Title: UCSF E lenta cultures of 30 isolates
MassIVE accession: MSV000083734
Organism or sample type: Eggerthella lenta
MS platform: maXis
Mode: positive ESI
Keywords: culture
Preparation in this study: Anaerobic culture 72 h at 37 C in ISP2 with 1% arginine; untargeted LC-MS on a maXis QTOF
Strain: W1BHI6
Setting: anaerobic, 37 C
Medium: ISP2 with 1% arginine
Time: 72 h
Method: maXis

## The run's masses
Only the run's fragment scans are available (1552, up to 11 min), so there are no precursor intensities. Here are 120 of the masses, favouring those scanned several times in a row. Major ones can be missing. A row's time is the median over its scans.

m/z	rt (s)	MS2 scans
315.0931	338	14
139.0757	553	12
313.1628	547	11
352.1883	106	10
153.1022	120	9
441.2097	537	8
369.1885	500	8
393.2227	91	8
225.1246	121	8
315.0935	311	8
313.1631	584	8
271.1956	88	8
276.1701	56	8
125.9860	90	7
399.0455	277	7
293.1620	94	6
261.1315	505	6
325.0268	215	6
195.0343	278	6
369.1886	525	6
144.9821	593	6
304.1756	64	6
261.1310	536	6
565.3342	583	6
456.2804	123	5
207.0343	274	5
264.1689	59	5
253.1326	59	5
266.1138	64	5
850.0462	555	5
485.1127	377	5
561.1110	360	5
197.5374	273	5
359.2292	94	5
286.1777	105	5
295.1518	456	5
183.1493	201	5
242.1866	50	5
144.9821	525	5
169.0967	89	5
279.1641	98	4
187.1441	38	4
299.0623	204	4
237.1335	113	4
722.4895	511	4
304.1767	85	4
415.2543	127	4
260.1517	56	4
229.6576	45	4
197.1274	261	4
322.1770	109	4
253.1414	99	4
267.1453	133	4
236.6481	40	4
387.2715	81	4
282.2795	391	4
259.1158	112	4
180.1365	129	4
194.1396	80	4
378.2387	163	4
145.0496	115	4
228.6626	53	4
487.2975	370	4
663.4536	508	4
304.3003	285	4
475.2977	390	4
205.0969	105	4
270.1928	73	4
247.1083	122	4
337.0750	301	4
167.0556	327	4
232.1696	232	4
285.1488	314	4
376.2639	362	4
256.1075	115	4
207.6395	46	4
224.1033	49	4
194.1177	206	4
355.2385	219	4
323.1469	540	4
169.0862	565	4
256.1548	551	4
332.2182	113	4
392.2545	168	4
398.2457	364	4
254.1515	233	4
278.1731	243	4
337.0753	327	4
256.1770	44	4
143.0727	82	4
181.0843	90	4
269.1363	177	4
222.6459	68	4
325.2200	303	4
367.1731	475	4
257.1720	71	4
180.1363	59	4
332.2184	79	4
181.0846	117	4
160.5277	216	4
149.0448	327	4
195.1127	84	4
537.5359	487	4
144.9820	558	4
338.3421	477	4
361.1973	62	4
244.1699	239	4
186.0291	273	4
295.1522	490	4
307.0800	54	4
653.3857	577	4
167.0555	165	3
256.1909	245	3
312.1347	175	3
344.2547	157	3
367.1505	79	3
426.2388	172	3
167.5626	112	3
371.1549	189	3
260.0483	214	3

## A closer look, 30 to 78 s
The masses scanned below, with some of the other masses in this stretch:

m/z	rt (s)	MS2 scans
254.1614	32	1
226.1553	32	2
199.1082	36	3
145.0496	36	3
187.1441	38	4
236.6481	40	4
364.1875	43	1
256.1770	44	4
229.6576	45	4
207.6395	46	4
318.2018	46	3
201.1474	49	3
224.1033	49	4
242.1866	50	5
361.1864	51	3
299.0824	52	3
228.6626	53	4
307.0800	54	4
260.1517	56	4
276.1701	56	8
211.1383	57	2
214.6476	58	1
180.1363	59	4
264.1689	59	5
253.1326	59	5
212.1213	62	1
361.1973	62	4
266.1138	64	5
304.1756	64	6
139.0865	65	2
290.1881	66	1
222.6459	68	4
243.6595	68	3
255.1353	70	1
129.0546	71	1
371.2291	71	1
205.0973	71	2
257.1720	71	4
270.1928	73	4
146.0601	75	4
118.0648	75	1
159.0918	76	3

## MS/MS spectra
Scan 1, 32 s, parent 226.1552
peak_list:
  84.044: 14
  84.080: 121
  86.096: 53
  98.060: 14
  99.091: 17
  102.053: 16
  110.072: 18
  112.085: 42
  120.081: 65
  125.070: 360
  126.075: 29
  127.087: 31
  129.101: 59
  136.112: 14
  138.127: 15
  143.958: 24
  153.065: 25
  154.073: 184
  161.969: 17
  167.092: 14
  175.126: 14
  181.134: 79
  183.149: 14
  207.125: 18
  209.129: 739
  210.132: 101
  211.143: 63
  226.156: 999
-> Ion C11H20N3O2+, likely [M+H]+ of C11H19N3O2; structure open. Likely class: Carboxylic acids and derivatives.
Peaks:
  m/z 86.096 C5H12N+
  m/z 120.081 C8H10N+
  m/z 125.070 C6H9N2O+
  m/z 127.087 C6H11N2O+ (C5H9NO lost)
  m/z 154.073 C7H10N2O2+•
  m/z 181.134 C10H17N2O+ (CH3NO lost)
  m/z 209.129 C11H17N2O2+ (NH3 lost)
  m/z 226.156 precursor
Possible structures for C11H19N3O2 [M+H]+ (probability):
  NCCCCC1NC(=O)C2CCCN2C1=O 39%
  other 61%

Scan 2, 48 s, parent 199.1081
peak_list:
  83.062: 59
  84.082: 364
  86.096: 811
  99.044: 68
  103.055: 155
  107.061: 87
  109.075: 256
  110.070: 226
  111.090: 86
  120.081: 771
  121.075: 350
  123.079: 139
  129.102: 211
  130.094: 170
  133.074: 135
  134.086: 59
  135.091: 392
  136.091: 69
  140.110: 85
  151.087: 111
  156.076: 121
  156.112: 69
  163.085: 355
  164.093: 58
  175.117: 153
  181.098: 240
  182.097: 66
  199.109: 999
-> Ion C9H15N2O3+, likely [M+H]+ of C9H14N2O3; structure open.
Peaks:
  m/z 84.082 C5H10N+
  m/z 86.096 C5H12N+
  m/z 99.044 C5H7O2+
  m/z 103.055 C8H7+
  m/z 107.061 C6H7N2+ (C3H8O3 lost)
  m/z 120.081 C8H10N+ (CH5NO3 lost)
  m/z 121.075 C7H9N2+ (C2H6O3 lost)
  m/z 129.102 C6H13N2O+ (C3H2O2 lost)
  m/z 135.091 C8H11N2+ (CH2O2 + H2O lost)
  m/z 151.087 C8H11N2O+ (CH4O2 lost)
  m/z 181.098 C9H13N2O2+ (H2O lost)
  m/z 199.109 precursor
Possible structures for C9H14N2O3 [M+H]+ (probability):
  2-Methyl-3-(2',3',4'-trihydroxybutyl)pyrazine, Cc1nccnc1CC(O)C(O)CO 41%
  4-(6-methylpyrazin-2-yl)butane-1,2,3-triol, Cc1cncc(CC(O)C(O)CO)n1 10%
  other 49%

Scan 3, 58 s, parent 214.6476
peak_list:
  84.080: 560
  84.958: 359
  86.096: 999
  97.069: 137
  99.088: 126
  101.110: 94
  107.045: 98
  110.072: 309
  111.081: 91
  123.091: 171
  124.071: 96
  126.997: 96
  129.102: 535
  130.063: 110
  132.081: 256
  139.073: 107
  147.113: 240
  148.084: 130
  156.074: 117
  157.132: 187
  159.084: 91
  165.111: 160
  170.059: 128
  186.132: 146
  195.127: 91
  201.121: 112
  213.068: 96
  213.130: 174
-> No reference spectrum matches. Formula: undetermined.

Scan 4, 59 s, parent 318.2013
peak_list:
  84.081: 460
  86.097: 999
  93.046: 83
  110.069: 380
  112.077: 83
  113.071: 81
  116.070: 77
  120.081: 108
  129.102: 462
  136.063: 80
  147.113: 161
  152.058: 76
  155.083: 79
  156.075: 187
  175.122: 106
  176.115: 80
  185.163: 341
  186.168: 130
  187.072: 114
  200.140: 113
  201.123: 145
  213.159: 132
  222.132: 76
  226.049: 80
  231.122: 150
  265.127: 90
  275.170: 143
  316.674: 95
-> Best ion formula, uncertain: C14H28N3O5+. A better scan would help confirm this.
Peaks:
  m/z 84.081 C5H10N+
  m/z 86.097 C5H12N+
  m/z 93.046 C5H5N2+
  m/z 113.071 C5H9N2O+
  m/z 116.070 C5H10NO2+
  m/z 120.081 C8H10N+
  m/z 129.102 C6H13N2O+
  m/z 147.113 C6H15N2O2+
  m/z 175.122 C11H15N2+
  m/z 187.072 C7H11N2O4+
  m/z 200.140 C9H18N3O2+
  m/z 201.123 C9H17N2O3+
  m/z 213.159 C11H21N2O2+
  m/z 231.122 C11H19O5+ (C3H9N3 lost)
Possible structures for C14H27N3O5 [M+H]+ (probability):
  Val-Ile-Ser, CCC(C)C(NC(=O)C(N)C(C)C)C(=O)NC(CO)C(=O)O 8%
  Leu-Val-Ser, CC(C)CC(N)C(=O)NC(C(=O)NC(CO)C(=O)O)C(C)C 8%
  Val-Leu-Ser, CC(C)CC(NC(=O)C(N)C(C)C)C(=O)NC(CO)C(=O)O 8%
  Ile-Ser-Val, CCC(C)C(N)C(=O)NC(CO)C(=O)NC(C(=O)O)C(C)C 4%
  Ile-Val-Ser, CCC(C)C(N)C(=O)NC(C(=O)NC(CO)C(=O)O)C(C)C 4%
  other 68%

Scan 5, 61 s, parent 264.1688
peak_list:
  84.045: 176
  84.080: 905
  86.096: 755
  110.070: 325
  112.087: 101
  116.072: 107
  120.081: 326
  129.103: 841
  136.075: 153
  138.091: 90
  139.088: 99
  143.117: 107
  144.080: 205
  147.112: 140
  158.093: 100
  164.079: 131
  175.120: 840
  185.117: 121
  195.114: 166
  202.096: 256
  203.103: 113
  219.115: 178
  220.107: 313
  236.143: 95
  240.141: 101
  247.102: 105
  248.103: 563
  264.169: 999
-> Ion formula C12H23N3NaO2+; adduct and structure open. Another ion of the same compound would help confirm this.
Peaks:
  m/z 84.045 C4H6NO+
  m/z 84.080 C5H10N+
  m/z 86.096 C5H12N+
  m/z 110.070 C3H9N3Na+
  m/z 112.087 C5H10N3+
  m/z 120.081 C8H10N+
  m/z 129.103 C6H13N2O+
  m/z 136.075 C8H10NO+
  m/z 138.091 C8H12NO+
  m/z 139.088 C7H11N2O+
  m/z 143.117 C7H15N2O+
  m/z 144.080 C10H10N+
  m/z 147.112 C6H15N2O2+
  m/z 158.093 C6H12N3O2+
  m/z 164.079 C6H11N3NaO+
  m/z 175.120 C9H16N2Na+ (C3H7NO2 lost)
  m/z 195.114 C10H15N2O2+
  m/z 220.107 C9H15N3NaO2+ (C3H8 lost)
  m/z 264.169 precursor

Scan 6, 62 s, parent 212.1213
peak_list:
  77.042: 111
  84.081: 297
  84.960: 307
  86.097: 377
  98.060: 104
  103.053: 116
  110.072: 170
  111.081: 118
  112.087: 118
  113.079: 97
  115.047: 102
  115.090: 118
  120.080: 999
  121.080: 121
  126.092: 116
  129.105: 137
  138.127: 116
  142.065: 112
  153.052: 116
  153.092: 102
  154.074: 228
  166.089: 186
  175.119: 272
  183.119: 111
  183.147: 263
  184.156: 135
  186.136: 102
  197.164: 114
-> Best ion formula, uncertain: C10H18N3S+. A better scan would help confirm this.

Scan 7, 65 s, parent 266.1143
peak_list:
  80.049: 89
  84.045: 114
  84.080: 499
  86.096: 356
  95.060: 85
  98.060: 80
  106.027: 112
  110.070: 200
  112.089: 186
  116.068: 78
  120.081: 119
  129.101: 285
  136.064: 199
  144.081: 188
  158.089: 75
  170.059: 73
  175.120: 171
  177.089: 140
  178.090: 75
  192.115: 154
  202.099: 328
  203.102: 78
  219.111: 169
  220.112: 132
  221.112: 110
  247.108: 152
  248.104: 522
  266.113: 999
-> Best ion formula, uncertain: C12H16N3O4+.
Peaks:
  m/z 80.049 C5H6N+
  m/z 84.045 C4H6NO+
  m/z 84.080 C5H10N+
  m/z 86.096 C5H12N+
  m/z 95.060 C5H7N2+
  m/z 98.060 C5H8NO+
  m/z 120.081 C8H10N+
  m/z 136.064 C7H8N2O+•
  m/z 144.081 C10H10N+
  m/z 170.059 C8H10O4+•
  m/z 202.099 C11H12N3O+ (CH2O2 + H2O lost)
  m/z 248.104 C12H14N3O3+ (H2O lost)
  m/z 266.113 precursor
Possible structures for C12H15N3O4 [M+H]+ (probability):
  O=C(O)C(Cc1cnc[nH]1)NCc1ccc(CO)o1 19%
  other 81%

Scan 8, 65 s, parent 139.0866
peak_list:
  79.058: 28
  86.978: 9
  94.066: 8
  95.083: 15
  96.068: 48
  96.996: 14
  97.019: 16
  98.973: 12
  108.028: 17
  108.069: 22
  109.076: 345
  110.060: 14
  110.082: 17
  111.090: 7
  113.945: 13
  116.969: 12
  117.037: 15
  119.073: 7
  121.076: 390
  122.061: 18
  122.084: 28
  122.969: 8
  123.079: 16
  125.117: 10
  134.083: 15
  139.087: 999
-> Ion C7H11N2O+, likely [M+H]+ of C7H10N2O; structure open.
Peaks:
  m/z 109.076 C6H9N2+ (CH2O lost)
  m/z 121.076 C7H9N2+ (H2O lost)
  m/z 122.061 C7H8NO+ (NH3 lost)
  m/z 139.087 precursor
Possible structures for C7H10N2O [M+H]+ (probability):
  2-(3-methylpyrazin-2-yl)ethanol, Cc1nccnc1CCO 30%
  2-(6-methylpyrazin-2-yl)ethanol, Cc1cncc(CCO)n1 21%
  2-(5-methylpyrazin-2-yl)ethanol, Cc1cnc(CCO)cn1 5%
  3-(2-methyl-1H-imidazol-5-yl)prop-2-en-1-ol, Cc1ncc(C=CCO)[nH]1 3%
  other 41%

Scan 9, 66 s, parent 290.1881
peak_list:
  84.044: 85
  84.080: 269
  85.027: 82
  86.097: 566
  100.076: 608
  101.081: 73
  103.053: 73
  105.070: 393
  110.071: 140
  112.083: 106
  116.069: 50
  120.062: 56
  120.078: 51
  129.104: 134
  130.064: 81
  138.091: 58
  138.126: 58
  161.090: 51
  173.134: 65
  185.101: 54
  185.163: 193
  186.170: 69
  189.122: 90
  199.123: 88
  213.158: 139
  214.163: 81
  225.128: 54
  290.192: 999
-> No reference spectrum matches. Formula candidates: C14H29NO3P+, score 0.32. Fragments with one fitting formula: 173.134 C13H17+, 110.071 C5H8N3+, 105.070 C8H9+, 86.097 C5H12N+, 84.080 C5H10N+, 84.044 C4H6NO+. Commonly read as 110.071 (histidine immonium), 86.097 (leucine or isoleucine immonium), 84.080 (lysine or pipecolate immonium), though other structures fit.

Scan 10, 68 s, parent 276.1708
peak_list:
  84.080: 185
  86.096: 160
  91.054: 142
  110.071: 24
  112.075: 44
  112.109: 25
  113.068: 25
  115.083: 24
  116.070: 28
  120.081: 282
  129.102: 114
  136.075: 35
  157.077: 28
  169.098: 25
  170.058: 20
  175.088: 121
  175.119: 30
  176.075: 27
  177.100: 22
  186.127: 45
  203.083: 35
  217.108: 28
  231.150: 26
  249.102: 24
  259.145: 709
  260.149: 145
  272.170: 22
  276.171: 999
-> Ion formula C15H22N3O2+; adduct and structure open. Likely class: Carboxylic acids and derivatives.
Peaks:
  m/z 86.096 C5H12N+
  m/z 91.054 C7H7+
  m/z 112.075 C6H10NO+
  m/z 116.070 C5H10NO2+
  m/z 120.081 C8H10N+
  m/z 129.102 C6H13N2O+
  m/z 136.075 C8H10NO+
  m/z 157.077 C10H9N2+
  m/z 203.083 C11H11N2O2+ (C4H11N lost)
  m/z 259.145 C15H19N2O2+ (NH3 lost)
  m/z 276.171 precursor
Possible structures for C15H21N3O2 [M+H]+ (probability):
  3-(4-aminobutyl)-6-benzylpiperazine-2,5-dione, NCCCCC1NC(=O)C(Cc2ccccc2)NC1=O 41%
  other 59%

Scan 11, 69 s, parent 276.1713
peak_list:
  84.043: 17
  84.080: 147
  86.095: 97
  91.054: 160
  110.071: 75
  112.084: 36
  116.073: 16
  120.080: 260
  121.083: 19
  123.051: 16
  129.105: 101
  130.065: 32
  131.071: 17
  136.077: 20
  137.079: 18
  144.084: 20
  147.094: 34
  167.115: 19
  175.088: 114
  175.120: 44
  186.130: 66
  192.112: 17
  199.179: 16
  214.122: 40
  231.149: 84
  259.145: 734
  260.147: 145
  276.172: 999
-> Ion formula C15H22N3O2+; adduct and structure open. Likely class: Carboxylic acids and derivatives.
Peaks:
  m/z 84.080 C5H10N+
  m/z 91.054 C7H7+
  m/z 110.071 C5H8N3+
  m/z 120.080 C8H10N+
  m/z 130.065 C9H8N+
  m/z 214.122 C14H16NO+ (CH6N2O lost)
  m/z 231.149 C14H19N2O+ (CH3NO lost)
  m/z 259.145 C15H19N2O2+ (NH3 lost)
  m/z 276.172 precursor
Possible structures for C15H21N3O2 [M+H]+ (probability):
  3-(4-aminobutyl)-6-benzylpiperazine-2,5-dione, NCCCCC1NC(=O)C(Cc2ccccc2)NC1=O 41%
  other 59%

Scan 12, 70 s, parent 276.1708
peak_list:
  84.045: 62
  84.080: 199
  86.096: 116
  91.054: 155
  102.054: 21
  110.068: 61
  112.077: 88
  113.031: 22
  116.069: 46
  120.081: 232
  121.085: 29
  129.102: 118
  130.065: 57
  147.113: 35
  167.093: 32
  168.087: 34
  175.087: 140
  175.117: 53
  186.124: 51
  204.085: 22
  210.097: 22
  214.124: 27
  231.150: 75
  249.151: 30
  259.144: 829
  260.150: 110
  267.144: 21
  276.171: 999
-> Ion formula C15H22N3O2+; adduct and structure open. Likely class: Carboxylic acids and derivatives.
Peaks:
  m/z 84.045 C4H6NO+
  m/z 84.080 C5H10N+
  m/z 86.096 C5H12N+
  m/z 91.054 C7H7+
  m/z 120.081 C8H10N+
  m/z 129.102 C6H13N2O+
  m/z 130.065 C9H8N+
  m/z 147.113 C6H15N2O2+
  m/z 175.087 C10H11N2O+
  m/z 186.124 C8H16N3O2+ (C7H6 lost)
  m/z 231.150 C14H19N2O+ (CH3NO lost)
  m/z 259.144 C15H19N2O2+ (NH3 lost)
  m/z 276.171 precursor
Possible structures for C15H21N3O2 [M+H]+ (probability):
  3-(4-aminobutyl)-6-benzylpiperazine-2,5-dione, NCCCCC1NC(=O)C(Cc2ccccc2)NC1=O 41%
  other 59%

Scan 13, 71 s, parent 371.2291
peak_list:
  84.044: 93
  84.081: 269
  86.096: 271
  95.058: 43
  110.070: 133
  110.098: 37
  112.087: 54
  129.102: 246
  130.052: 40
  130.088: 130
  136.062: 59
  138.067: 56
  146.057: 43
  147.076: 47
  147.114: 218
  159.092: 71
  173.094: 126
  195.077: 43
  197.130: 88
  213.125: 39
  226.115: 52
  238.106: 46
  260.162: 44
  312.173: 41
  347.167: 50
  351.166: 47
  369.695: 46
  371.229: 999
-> Ion formula C17H31N4O5+; adduct and structure open. A better scan would help confirm this.
Peaks:
  m/z 84.044 C4H6NO+
  m/z 84.081 C5H10N+
  m/z 86.096 C5H12N+
  m/z 112.087 C5H10N3+
  m/z 129.102 C6H13N2O+
  m/z 130.052 C8H6N2+•
  m/z 136.062 C4H10NO4+
  m/z 138.067 C6H8N3O+
  m/z 146.057 C4H8N3O3+
  m/z 159.092 C10H11N2+
  m/z 195.077 C9H11N2O3+
  m/z 197.130 C10H17N2O2+
  m/z 213.125 C10H17N2O3+
  m/z 238.106 C10H14N4O3+•
  m/z 260.162 C11H22N3O4+
  m/z 371.229 precursor

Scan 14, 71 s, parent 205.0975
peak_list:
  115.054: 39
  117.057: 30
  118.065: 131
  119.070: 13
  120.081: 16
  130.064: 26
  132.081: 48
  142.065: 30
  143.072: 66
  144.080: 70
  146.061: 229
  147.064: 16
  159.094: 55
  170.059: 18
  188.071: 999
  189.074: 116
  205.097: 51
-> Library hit: Tryptophan; C11H12N2O2; [M+H]+; NC(Cc1c[nH]c2ccccc12)C(=O)O. Ambiguous: O=C(O)CNCc1c[nH]c2ccccc12 fits too. (Indoles and derivatives).
Peaks:
  m/z 115.054 C9H7+ (C2H6N2O2 lost)
  m/z 118.065 C8H8N+ (C3H5NO2 lost)
  m/z 132.081 C9H10N+ (C2H3NO2 lost)
  m/z 142.065 C10H8N+ (CH5NO2 lost)
  m/z 144.080 C10H10N+ (CH3NO2 lost)
  m/z 146.061 C9H8NO+ (C2H5NO lost)
  m/z 188.071 C11H10NO2+ (NH3 lost)
  m/z 205.097 precursor

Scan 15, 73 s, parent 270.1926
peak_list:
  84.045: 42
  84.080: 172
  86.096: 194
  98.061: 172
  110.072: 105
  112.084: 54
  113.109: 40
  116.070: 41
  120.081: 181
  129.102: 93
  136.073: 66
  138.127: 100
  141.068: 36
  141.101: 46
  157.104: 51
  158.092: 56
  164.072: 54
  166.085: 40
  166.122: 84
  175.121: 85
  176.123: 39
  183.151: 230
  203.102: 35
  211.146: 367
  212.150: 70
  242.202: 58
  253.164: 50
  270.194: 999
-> Ion C12H24N5O2+, likely [M+H]+ of C12H23N5O2; structure open. Likely class: Carboxylic acids and derivatives.
Peaks:
  m/z 84.045 C4H6NO+
  m/z 86.096 C5H12N+
  m/z 98.061 C5H8NO+
  m/z 110.072 C5H8N3+
  m/z 120.081 C8H10N+
  m/z 158.092 C6H12N3O2+
  m/z 166.085 C7H10N4O+•
  m/z 166.122 C8H14N4+•
  m/z 211.146 C11H19N2O2+ (CH5N3 lost)
  m/z 270.194 precursor
Possible structures for C12H23N5O2 [M+H]+ (probability):
  cyclo(L-Leu-Arg), CC(C)CC1NC(=O)C(CCCNC(=N)N)NC1=O 49%
  CCC(C)C1NC(=O)C(CCCNC(=N)N)NC1=O (in silico) 8%
  other 43%

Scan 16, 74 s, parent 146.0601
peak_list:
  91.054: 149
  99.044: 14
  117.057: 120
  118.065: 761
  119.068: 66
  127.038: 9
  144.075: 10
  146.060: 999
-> Ion formula C9H8NO+; adduct and structure open. Possibly formed in the source.
Peaks:
  m/z 91.054 C7H7+ (C2HNO lost)
  m/z 117.057 C8H7N+•
  m/z 118.065 C8H8N+ (CO lost)
  m/z 146.060 precursor

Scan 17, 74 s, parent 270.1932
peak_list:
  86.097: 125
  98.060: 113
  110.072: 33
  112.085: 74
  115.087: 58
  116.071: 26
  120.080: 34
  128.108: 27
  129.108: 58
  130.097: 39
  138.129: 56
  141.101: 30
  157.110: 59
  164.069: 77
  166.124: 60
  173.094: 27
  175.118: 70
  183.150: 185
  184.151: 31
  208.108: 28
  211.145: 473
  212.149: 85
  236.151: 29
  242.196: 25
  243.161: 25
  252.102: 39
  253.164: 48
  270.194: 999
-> Ion C12H24N5O2+, likely [M+H]+ of C12H23N5O2; structure open. Likely class: Carboxylic acids and derivatives.
Peaks:
  m/z 86.097 C5H12N+
  m/z 98.060 C5H8NO+
  m/z 110.072 C5H8N3+
  m/z 115.087 C5H11N2O+
  m/z 116.071 C5H10NO2+
  m/z 120.080 C8H10N+
  m/z 128.108 C7H14NO+
  m/z 130.097 C5H12N3O+
  m/z 138.129 C9H16N+
  m/z 183.150 C10H19N2O+ (C2H5N3O lost)
  m/z 211.145 C11H19N2O2+ (CH5N3 lost)
  m/z 236.151 C11H18N5O+
  m/z 270.194 precursor
Possible structures for C12H23N5O2 [M+H]+ (probability):
  cyclo(L-Leu-Arg), CC(C)CC1NC(=O)C(CCCNC(=N)N)NC1=O 49%
  CCC(C)C1NC(=O)C(CCCNC(=N)N)NC1=O (in silico) 8%
  other 43%

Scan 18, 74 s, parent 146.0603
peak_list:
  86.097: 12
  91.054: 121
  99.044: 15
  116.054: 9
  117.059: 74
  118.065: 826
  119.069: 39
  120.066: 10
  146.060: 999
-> Ion formula C9H8NO+; adduct and structure open. Possibly formed in the source.
Peaks:
  m/z 91.054 C7H7+ (C2HNO lost)
  m/z 118.065 C8H8N+ (CO lost)
  m/z 146.060 precursor

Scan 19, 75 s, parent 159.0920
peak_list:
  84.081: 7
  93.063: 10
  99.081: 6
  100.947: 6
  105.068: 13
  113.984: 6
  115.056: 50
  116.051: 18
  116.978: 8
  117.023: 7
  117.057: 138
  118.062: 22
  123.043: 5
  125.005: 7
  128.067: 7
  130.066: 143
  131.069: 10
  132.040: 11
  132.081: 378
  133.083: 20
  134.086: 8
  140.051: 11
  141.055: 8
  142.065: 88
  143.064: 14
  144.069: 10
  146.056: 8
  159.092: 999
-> Ion C10H11N2+, likely [M+H]+ of C10H10N2; structure open. Likely class: Indoles and derivatives.
Peaks:
  m/z 117.057 C8H7N+•
  m/z 130.066 C9H8N+ (CH3N lost)
  m/z 132.081 C9H10N+ (HCN lost)
  m/z 142.065 C10H8N+ (NH3 lost)
  m/z 159.092 precursor
Possible structures for C10H10N2 [M+H]+ (probability):
  1,2,3,4-tetrahydropyrrolo[2,3-b]indole, c1ccc2c3c([nH]c2c1)NCC3 39%
  3-(aziridin-2-yl)-1H-indole, c1ccc2c(C3CN3)c[nH]c2c1 10%
  2-(1H-indol-3-yl)ethanimine, N=CCc1c[nH]c2ccccc12 6%
  other 45%

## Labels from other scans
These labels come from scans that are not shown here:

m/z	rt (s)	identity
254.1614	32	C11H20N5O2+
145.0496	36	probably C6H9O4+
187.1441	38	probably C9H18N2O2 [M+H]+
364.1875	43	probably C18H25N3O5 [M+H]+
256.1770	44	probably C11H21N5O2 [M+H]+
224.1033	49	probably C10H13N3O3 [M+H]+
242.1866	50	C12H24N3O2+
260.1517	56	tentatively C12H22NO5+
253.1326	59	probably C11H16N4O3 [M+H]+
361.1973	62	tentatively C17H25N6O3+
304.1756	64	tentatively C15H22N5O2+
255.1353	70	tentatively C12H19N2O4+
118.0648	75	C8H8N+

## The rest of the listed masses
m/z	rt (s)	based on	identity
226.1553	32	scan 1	probably C11H19N3O2 [M+H]+
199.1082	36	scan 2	probably C9H14N2O3 [M+H]+
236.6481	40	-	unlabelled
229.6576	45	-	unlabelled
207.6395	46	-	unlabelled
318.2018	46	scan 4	tentatively C14H28N3O5+
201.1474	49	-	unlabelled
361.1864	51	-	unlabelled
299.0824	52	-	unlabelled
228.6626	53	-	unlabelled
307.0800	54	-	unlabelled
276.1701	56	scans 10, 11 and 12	C15H22N3O2+
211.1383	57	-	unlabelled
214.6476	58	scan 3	unlabelled
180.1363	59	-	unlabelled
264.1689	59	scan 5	probably C12H23N3NaO2+
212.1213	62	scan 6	tentatively C10H18N3S+
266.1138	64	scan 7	tentatively C12H16N3O4+
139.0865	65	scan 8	probably C7H10N2O [M+H]+
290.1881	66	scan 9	unlabelled
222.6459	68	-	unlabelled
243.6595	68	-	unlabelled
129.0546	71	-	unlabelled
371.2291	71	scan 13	probably C17H31N4O5+
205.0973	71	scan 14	putatively Tryptophan or an isomer, C11H12N2O2 [M+H]+
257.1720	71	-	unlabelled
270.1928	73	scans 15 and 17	probably C12H23N5O2 [M+H]+
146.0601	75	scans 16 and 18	C9H8NO+
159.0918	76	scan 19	probably C10H10N2 [M+H]+